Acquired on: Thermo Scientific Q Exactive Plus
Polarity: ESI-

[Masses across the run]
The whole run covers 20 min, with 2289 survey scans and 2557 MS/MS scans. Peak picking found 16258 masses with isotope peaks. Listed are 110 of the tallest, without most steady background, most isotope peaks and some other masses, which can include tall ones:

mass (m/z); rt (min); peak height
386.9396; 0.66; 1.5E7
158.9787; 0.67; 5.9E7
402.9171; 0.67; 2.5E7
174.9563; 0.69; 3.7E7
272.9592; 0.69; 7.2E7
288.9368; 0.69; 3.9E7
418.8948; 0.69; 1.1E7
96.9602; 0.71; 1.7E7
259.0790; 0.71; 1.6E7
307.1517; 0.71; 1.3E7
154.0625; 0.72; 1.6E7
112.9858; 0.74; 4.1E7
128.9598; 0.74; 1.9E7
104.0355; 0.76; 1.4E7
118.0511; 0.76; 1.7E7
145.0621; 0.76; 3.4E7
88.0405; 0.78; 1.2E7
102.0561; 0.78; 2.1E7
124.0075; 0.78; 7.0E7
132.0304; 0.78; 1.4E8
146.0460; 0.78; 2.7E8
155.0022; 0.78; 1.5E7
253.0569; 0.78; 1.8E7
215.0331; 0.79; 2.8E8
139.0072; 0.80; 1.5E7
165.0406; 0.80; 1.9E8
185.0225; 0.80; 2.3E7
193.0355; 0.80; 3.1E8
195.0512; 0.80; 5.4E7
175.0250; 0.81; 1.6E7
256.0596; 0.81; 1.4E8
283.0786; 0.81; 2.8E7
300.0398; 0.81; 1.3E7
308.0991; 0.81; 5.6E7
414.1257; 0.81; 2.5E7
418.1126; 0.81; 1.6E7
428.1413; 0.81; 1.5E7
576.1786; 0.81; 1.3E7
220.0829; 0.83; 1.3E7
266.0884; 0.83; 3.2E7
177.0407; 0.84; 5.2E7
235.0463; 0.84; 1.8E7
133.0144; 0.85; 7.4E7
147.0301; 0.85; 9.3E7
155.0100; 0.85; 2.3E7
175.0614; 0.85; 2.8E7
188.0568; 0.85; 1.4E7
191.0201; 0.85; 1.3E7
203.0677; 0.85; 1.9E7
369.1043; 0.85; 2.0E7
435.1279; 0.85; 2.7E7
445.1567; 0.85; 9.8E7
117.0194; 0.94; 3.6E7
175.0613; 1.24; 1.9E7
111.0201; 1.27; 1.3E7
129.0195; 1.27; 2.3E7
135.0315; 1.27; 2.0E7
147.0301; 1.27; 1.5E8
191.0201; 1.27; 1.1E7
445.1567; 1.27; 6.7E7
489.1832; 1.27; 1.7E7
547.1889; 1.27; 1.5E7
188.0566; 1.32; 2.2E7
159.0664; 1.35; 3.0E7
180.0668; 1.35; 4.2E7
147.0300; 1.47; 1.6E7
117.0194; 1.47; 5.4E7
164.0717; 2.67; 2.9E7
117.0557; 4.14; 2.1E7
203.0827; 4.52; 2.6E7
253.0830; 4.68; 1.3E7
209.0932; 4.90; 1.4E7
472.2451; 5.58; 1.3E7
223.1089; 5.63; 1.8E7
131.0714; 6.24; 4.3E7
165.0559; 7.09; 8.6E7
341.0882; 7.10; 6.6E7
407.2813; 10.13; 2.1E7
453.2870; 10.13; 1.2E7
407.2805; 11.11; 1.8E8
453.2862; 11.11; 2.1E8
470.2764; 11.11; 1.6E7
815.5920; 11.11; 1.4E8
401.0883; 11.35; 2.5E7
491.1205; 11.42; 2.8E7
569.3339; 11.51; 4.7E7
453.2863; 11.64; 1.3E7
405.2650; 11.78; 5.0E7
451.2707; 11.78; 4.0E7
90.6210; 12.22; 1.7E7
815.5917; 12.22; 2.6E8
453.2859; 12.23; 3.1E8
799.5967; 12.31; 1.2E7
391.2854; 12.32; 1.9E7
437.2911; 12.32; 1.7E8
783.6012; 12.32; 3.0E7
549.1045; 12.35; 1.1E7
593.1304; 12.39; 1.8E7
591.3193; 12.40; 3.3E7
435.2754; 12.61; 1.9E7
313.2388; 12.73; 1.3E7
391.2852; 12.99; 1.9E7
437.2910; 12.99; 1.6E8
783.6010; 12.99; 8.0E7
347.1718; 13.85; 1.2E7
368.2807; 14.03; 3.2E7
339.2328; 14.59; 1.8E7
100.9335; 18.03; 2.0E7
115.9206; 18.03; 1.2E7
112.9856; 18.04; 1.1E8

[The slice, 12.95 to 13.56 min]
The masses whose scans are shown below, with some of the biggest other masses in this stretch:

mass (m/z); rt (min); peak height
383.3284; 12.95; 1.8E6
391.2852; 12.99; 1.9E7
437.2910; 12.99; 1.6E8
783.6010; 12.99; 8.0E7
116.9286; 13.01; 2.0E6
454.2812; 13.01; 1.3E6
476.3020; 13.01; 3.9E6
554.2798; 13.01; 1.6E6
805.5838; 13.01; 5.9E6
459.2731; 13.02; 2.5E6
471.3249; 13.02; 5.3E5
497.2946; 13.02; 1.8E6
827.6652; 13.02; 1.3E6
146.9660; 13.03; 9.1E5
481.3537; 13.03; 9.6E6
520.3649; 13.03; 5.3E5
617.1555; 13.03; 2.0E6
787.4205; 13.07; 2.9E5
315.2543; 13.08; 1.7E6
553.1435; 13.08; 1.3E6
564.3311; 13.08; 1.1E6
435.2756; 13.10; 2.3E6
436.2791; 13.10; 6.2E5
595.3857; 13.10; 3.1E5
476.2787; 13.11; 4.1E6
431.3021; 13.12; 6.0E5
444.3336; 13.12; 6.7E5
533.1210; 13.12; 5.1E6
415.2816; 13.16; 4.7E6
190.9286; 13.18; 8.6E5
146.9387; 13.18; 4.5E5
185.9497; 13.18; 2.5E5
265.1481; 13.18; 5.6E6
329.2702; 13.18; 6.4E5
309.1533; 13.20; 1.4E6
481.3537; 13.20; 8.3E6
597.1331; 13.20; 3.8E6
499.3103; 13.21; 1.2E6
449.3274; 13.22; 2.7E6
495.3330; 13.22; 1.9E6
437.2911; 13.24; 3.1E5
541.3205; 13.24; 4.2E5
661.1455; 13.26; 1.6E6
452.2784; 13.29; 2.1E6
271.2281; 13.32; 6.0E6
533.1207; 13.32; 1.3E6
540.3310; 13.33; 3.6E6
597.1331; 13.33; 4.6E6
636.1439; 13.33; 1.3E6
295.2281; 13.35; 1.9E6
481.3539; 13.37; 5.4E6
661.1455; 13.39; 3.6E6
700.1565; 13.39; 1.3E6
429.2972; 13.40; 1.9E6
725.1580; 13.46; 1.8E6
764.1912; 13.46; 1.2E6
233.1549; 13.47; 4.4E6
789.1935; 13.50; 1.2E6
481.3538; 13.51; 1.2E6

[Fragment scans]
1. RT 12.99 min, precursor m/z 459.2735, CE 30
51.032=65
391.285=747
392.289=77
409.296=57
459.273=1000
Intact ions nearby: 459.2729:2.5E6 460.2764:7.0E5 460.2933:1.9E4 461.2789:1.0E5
Composition C25H40NaO6-; not identified further. Another ion of the same compound would help confirm this.
Peak assignments: 459.273 C25H40NaO6- (precursor); 391.285 C24H39O4- loss of CHNaO2

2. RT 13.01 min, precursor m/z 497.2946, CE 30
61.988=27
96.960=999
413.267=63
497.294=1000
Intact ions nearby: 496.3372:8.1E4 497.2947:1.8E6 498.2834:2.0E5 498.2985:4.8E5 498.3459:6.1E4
Likely formula C27H46O6S ([M-H]-, ion C27H45O6S-).
Candidates for C27H46O6S [M-H]-, with the chance of each: C=C(C)CCCC(COS(=O)(=O)O)C1CCC2C3CCC4C(O)C(O)CCC4(C)C3CCC12C 12%; CC(C)CCCC(CO)C1CCC2C3CC=C4C(O)C(OS(=O)(=O)O)CCC4(C)C3CCC12C 5%; not listed 83%
Peak assignments: 497.294 C27H45O6S- (precursor); 96.960 HO4S-

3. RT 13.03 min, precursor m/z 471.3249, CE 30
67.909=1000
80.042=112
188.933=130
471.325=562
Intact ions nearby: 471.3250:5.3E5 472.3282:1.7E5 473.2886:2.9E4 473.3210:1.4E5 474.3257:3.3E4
Best ion formula, uncertain: C26H45O7-. What was isolated is the M+2 isotope of that ion.

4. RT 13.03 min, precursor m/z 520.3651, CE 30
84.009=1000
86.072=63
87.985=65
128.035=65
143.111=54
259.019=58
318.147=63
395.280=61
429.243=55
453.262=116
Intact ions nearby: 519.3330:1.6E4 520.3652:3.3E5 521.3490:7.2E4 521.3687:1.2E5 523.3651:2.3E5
Best ion formula, uncertain: C30H50NO6-.
Peak assignments: 395.280 C23H39O5-; 128.035 C5H6NO3-; 84.009 C3H2NO2-

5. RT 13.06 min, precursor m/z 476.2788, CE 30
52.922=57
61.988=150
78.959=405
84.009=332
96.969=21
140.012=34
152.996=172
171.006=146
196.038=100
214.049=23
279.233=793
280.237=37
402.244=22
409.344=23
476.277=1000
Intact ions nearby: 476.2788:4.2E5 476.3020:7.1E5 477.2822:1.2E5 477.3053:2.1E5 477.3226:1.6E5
Composition C23H43NO7P-; not identified further. Likely class: Glycerophospholipids.
Peak assignments: 476.277 C23H43NO7P- (precursor); 279.233 C18H31O2-; 196.038 C5H11NO5P-; 171.006 C3H8O6P-; 152.996 C3H6O5P-; 140.012 C2H7NO4P-; 84.009 C3H2NO2-; 78.959 O3P-

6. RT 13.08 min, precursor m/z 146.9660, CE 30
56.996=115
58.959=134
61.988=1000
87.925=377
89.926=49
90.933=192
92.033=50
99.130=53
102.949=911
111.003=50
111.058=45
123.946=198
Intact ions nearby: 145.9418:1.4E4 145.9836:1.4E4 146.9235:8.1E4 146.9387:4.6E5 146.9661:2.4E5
Reads as inorganic or metal-containing ion. The spectrum may be mixed.

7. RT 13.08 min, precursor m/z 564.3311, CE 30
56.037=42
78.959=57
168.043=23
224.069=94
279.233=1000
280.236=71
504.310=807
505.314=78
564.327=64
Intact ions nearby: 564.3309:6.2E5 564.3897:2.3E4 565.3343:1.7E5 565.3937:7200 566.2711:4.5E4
lysophosphatidylcholine; LPC 18:2; C26H50NO7P; [M+HCOO]-. The chain is known only by its carbons and double bonds.
Peak assignments: 564.327 C27H51NO9P- (precursor); 504.310 C25H47NO7P- loss of C2H4O2; 279.233 C18H31O2-; 224.069 C7H15NO5P-; 78.959 O3P-

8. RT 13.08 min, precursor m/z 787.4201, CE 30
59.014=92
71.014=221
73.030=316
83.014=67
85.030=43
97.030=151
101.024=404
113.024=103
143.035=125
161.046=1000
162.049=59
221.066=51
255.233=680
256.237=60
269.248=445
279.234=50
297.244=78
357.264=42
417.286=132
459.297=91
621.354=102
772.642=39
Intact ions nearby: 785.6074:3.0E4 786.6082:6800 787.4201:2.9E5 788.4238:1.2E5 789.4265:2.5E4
No confident formula. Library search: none.

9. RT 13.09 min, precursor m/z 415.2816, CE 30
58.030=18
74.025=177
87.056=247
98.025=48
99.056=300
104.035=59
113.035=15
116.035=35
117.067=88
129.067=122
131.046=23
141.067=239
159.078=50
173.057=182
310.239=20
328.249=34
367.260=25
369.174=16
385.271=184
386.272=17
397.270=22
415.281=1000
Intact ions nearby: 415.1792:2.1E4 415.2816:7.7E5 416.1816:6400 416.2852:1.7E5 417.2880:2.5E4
Likely formula C21H40N2O6 ([M-H]-, ion C21H39N2O6-).
Candidates for C21H40N2O6 [M-H]-, with the chance of each: CCCCCCCCCCCCCC(O)CC(=O)NCC(=O)NC(CO)C(=O)O (in silico) 15%; CC(C)CCCCCCCCCCC(O)CC(=O)NCC(=O)NC(CO)C(=O)O (in silico) 3%; not listed 82%
Peak assignments: 415.281 C21H39N2O6- (precursor); 397.270 C21H37N2O5- loss of H2O; 385.271 C20H37N2O5- loss of CH2O; 367.260 C20H35N2O4- loss of CH4O2; 328.249 C18H34NO4- loss of C3H5NO2; 310.239 C18H32NO3-; 173.057 C6H9N2O4-; 159.078 C6H11N2O3-; 141.067 C6H9N2O2-; 131.046 C4H7N2O3-; 129.067 C5H9N2O2-; 117.067 C4H9N2O2-; 116.035 C4H6NO3-; 113.035 C4H5N2O2-; 104.035 C3H6NO3-; 99.056 C4H7N2O-; 98.025 C4H4NO2-; 87.056 C3H7N2O-; 74.025 C2H4NO2-; 58.030 C2H4NO-

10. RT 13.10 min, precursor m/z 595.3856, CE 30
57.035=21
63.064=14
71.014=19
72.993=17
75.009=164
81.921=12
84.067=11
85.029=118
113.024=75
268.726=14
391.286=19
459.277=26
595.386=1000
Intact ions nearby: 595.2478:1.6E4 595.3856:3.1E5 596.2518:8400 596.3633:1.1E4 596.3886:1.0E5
Likely formula C33H56O9 ([M-H]-, ion C33H55O9-).
Peak assignments: 595.386 C33H55O9- (precursor); 391.286 C24H39O4-; 113.024 C5H5O3-; 85.029 C4H5O2-; 75.009 C2H3O3-; 72.993 C2HO3-; 71.014 C3H3O2-; 57.035 C3H5O-

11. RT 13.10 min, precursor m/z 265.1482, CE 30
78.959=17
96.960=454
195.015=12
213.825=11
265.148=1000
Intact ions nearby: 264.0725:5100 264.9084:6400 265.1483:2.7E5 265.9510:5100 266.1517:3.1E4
Likely formula C12H26O4S ([M-H]-, ion C12H25O4S-).
Peak assignments: 265.148 C12H25O4S- (precursor); 96.960 HO4S-

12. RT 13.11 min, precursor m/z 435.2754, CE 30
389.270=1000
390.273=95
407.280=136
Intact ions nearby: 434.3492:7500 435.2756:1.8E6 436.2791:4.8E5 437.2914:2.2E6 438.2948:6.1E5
Composition C25H39O6-; not identified further.
Peak assignments: 407.280 C24H39O5- loss of CO; 389.270 C24H37O4- loss of CH2O2

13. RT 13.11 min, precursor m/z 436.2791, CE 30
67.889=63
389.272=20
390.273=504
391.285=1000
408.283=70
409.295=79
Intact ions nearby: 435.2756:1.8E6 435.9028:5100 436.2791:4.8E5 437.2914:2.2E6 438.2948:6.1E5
Composition C25H39O6-; not identified further. What was isolated is the M+1 isotope of that ion.

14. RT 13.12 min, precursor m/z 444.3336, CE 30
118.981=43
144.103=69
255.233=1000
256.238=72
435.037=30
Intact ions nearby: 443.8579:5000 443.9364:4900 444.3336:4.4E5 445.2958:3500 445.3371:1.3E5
Likely formula C23H45NO4 ([M+HCOO]-, ion C24H46NO6-).
Peak assignments: 255.233 C16H31O2-; 144.103 C7H14NO2-

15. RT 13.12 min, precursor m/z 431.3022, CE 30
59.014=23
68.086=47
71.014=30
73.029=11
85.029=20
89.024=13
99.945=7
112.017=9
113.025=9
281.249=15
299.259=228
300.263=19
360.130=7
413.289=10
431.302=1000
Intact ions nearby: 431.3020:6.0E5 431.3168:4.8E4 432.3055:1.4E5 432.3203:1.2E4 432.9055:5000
Likely formula C23H44O7 ([M-H]-, ion C23H43O7-).
Peak assignments: 431.302 C23H43O7- (precursor); 413.289 C23H41O6- loss of H2O; 299.259 C18H35O3-; 281.249 C18H33O2-; 113.025 C5H5O3-; 89.024 C3H5O3-; 85.029 C4H5O2-; 73.029 C3H5O2-; 71.014 C3H3O2-; 59.014 C2H3O2-

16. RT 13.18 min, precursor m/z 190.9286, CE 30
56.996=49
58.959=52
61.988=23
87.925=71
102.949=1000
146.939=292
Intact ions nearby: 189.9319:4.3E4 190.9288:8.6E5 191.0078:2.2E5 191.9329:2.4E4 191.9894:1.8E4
Reads as inorganic or metal-containing ion.

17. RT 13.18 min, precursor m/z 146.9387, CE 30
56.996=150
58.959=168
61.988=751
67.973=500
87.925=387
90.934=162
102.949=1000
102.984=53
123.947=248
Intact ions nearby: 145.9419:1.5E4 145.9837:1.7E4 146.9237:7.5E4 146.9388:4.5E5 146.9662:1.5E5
Reads as inorganic or metal-containing ion.

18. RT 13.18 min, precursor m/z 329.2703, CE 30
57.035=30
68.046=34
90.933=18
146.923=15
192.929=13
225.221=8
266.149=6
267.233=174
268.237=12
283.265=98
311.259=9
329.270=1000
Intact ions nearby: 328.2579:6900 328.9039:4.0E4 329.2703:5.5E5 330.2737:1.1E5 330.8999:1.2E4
Composition C19H37O4-; not identified further.
Peak assignments: 329.270 C19H37O4- (precursor); 311.259 C19H35O3- loss of H2O; 283.265 C18H35O2- loss of CH2O2; 267.233 C17H31O2- loss of C2H6O2; 225.221 C15H29O-; 57.035 C3H5O-

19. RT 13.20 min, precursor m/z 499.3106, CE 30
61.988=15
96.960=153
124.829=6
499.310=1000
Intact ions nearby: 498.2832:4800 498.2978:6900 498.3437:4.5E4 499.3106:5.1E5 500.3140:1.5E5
Likely formula C27H48O6S ([M-H]-, ion C27H47O6S-). Likely class: Steroids and steroid derivatives.
Candidates for C27H48O6S [M-H]-, with the chance of each: CC(C)CCCC(C)C1CCC2C3CC(O)C4(O)CC(OS(=O)(=O)O)CCC4(C)C3CCC12C 18%; CC(C)C(CCC(C)C1CCC2C3C(O)CC4CC(O)CCC4(C)C3CCC12C)OS(=O)(=O)O 11%; CC(CCC(O)(OS(=O)(=O)O)C(C)C)C1CCC2C3C(O)CC4CCCCC4(C)C3CCC12C 6%; not listed 65%
Peak assignments: 499.310 C27H47O6S- (precursor); 96.960 HO4S-

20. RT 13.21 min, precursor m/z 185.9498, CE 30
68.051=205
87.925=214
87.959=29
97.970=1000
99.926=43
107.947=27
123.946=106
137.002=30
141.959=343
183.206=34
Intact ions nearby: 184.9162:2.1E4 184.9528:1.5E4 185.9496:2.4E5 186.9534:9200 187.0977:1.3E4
Reads as inorganic or metal-containing ion.

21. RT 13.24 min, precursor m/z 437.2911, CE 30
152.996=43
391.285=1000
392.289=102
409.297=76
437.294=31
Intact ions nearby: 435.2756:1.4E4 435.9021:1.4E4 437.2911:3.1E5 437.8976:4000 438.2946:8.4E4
Composition C25H41O6-; not identified further.
Peak assignments: 437.294 C25H41O6- (precursor); 409.297 C24H41O5- loss of CO; 391.285 C24H39O4- loss of CH2O2

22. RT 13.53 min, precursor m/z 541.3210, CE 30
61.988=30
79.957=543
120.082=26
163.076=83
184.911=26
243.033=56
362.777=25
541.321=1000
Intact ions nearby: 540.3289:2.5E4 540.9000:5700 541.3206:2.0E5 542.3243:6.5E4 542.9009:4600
Likely formula C29H50O7S ([M-H]-, ion C29H49O7S-).
Peak assignments: 541.321 C29H49O7S- (precursor); 243.033 C10H11O5S-; 163.076 C10H11O2-

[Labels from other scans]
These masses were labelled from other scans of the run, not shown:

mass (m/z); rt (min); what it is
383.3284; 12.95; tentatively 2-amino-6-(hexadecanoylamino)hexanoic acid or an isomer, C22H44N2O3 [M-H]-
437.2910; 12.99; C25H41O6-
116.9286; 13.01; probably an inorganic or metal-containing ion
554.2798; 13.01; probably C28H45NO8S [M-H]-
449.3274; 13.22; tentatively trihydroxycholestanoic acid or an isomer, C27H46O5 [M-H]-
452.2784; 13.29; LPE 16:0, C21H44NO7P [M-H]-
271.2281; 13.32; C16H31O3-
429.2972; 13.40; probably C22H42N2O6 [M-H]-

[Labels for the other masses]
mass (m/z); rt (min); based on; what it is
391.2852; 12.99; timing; probably [M-H]- of the molecule that gives 437.2910 (C24H40O4)
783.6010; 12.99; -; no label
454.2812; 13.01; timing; probably [M+NO3]- of the molecule that gives 437.2910 (C24H40O4)
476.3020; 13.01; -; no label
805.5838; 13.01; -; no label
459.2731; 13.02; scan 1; probably C25H40NaO6-
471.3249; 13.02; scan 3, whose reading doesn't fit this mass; no label
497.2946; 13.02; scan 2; probably C27H46O6S [M-H]-
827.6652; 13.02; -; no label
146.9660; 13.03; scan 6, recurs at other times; probably an inorganic or metal-containing ion (perhaps background, or a peak's tail)
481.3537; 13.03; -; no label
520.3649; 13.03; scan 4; tentatively C30H50NO6-
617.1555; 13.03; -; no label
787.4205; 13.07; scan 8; no label
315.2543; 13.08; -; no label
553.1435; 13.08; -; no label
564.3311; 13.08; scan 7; LPC 18:2, C26H50NO7P [M+HCOO]-
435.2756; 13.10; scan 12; C25H39O6-
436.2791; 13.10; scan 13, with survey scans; probably an isotope peak of 435.2756
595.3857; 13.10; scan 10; probably C33H56O9 [M-H]-
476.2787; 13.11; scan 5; C23H43NO7P-
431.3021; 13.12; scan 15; probably C23H44O7 [M-H]-
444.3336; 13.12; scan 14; probably C23H45NO4 [M+HCOO]-
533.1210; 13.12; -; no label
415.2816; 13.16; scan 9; probably C21H40N2O6 [M-H]-
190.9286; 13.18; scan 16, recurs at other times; probably an inorganic or metal-containing ion (perhaps background, or a peak's tail)
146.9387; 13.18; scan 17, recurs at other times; probably an inorganic or metal-containing ion (perhaps background, or a peak's tail)
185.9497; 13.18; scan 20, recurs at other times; probably an inorganic or metal-containing ion (perhaps background, or a peak's tail)
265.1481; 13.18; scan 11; probably C12H26O4S [M-H]-
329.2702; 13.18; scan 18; C19H37O4-
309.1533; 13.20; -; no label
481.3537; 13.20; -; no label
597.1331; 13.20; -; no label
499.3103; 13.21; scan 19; probably C27H48O6S [M-H]-
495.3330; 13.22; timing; probably [M+HCOO]- of the molecule that gives 449.3274 (tentatively trihydroxycholestanoic acid or an isomer)
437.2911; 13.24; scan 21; C25H41O6-
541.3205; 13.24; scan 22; probably C29H50O7S [M-H]-
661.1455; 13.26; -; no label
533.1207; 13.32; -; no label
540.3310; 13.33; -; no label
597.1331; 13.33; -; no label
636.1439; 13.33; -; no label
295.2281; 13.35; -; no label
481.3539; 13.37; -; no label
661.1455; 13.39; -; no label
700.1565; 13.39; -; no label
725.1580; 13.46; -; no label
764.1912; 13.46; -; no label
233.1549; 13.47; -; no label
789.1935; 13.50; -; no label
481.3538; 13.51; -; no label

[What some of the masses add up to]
- At 12.99 min, 3 masses probably come from one molecule, C24H40O4: 437.2910 [M+HCOO]-, 391.2852 [M-H]- and 454.2812 [M+NO3]-.
- At 13.22 min, 2 masses probably come from one molecule, tentatively trihydroxycholestanoic acid or an isomer (C27H46O5): 449.3274 [M-H]- and 495.3330 [M+HCOO]-.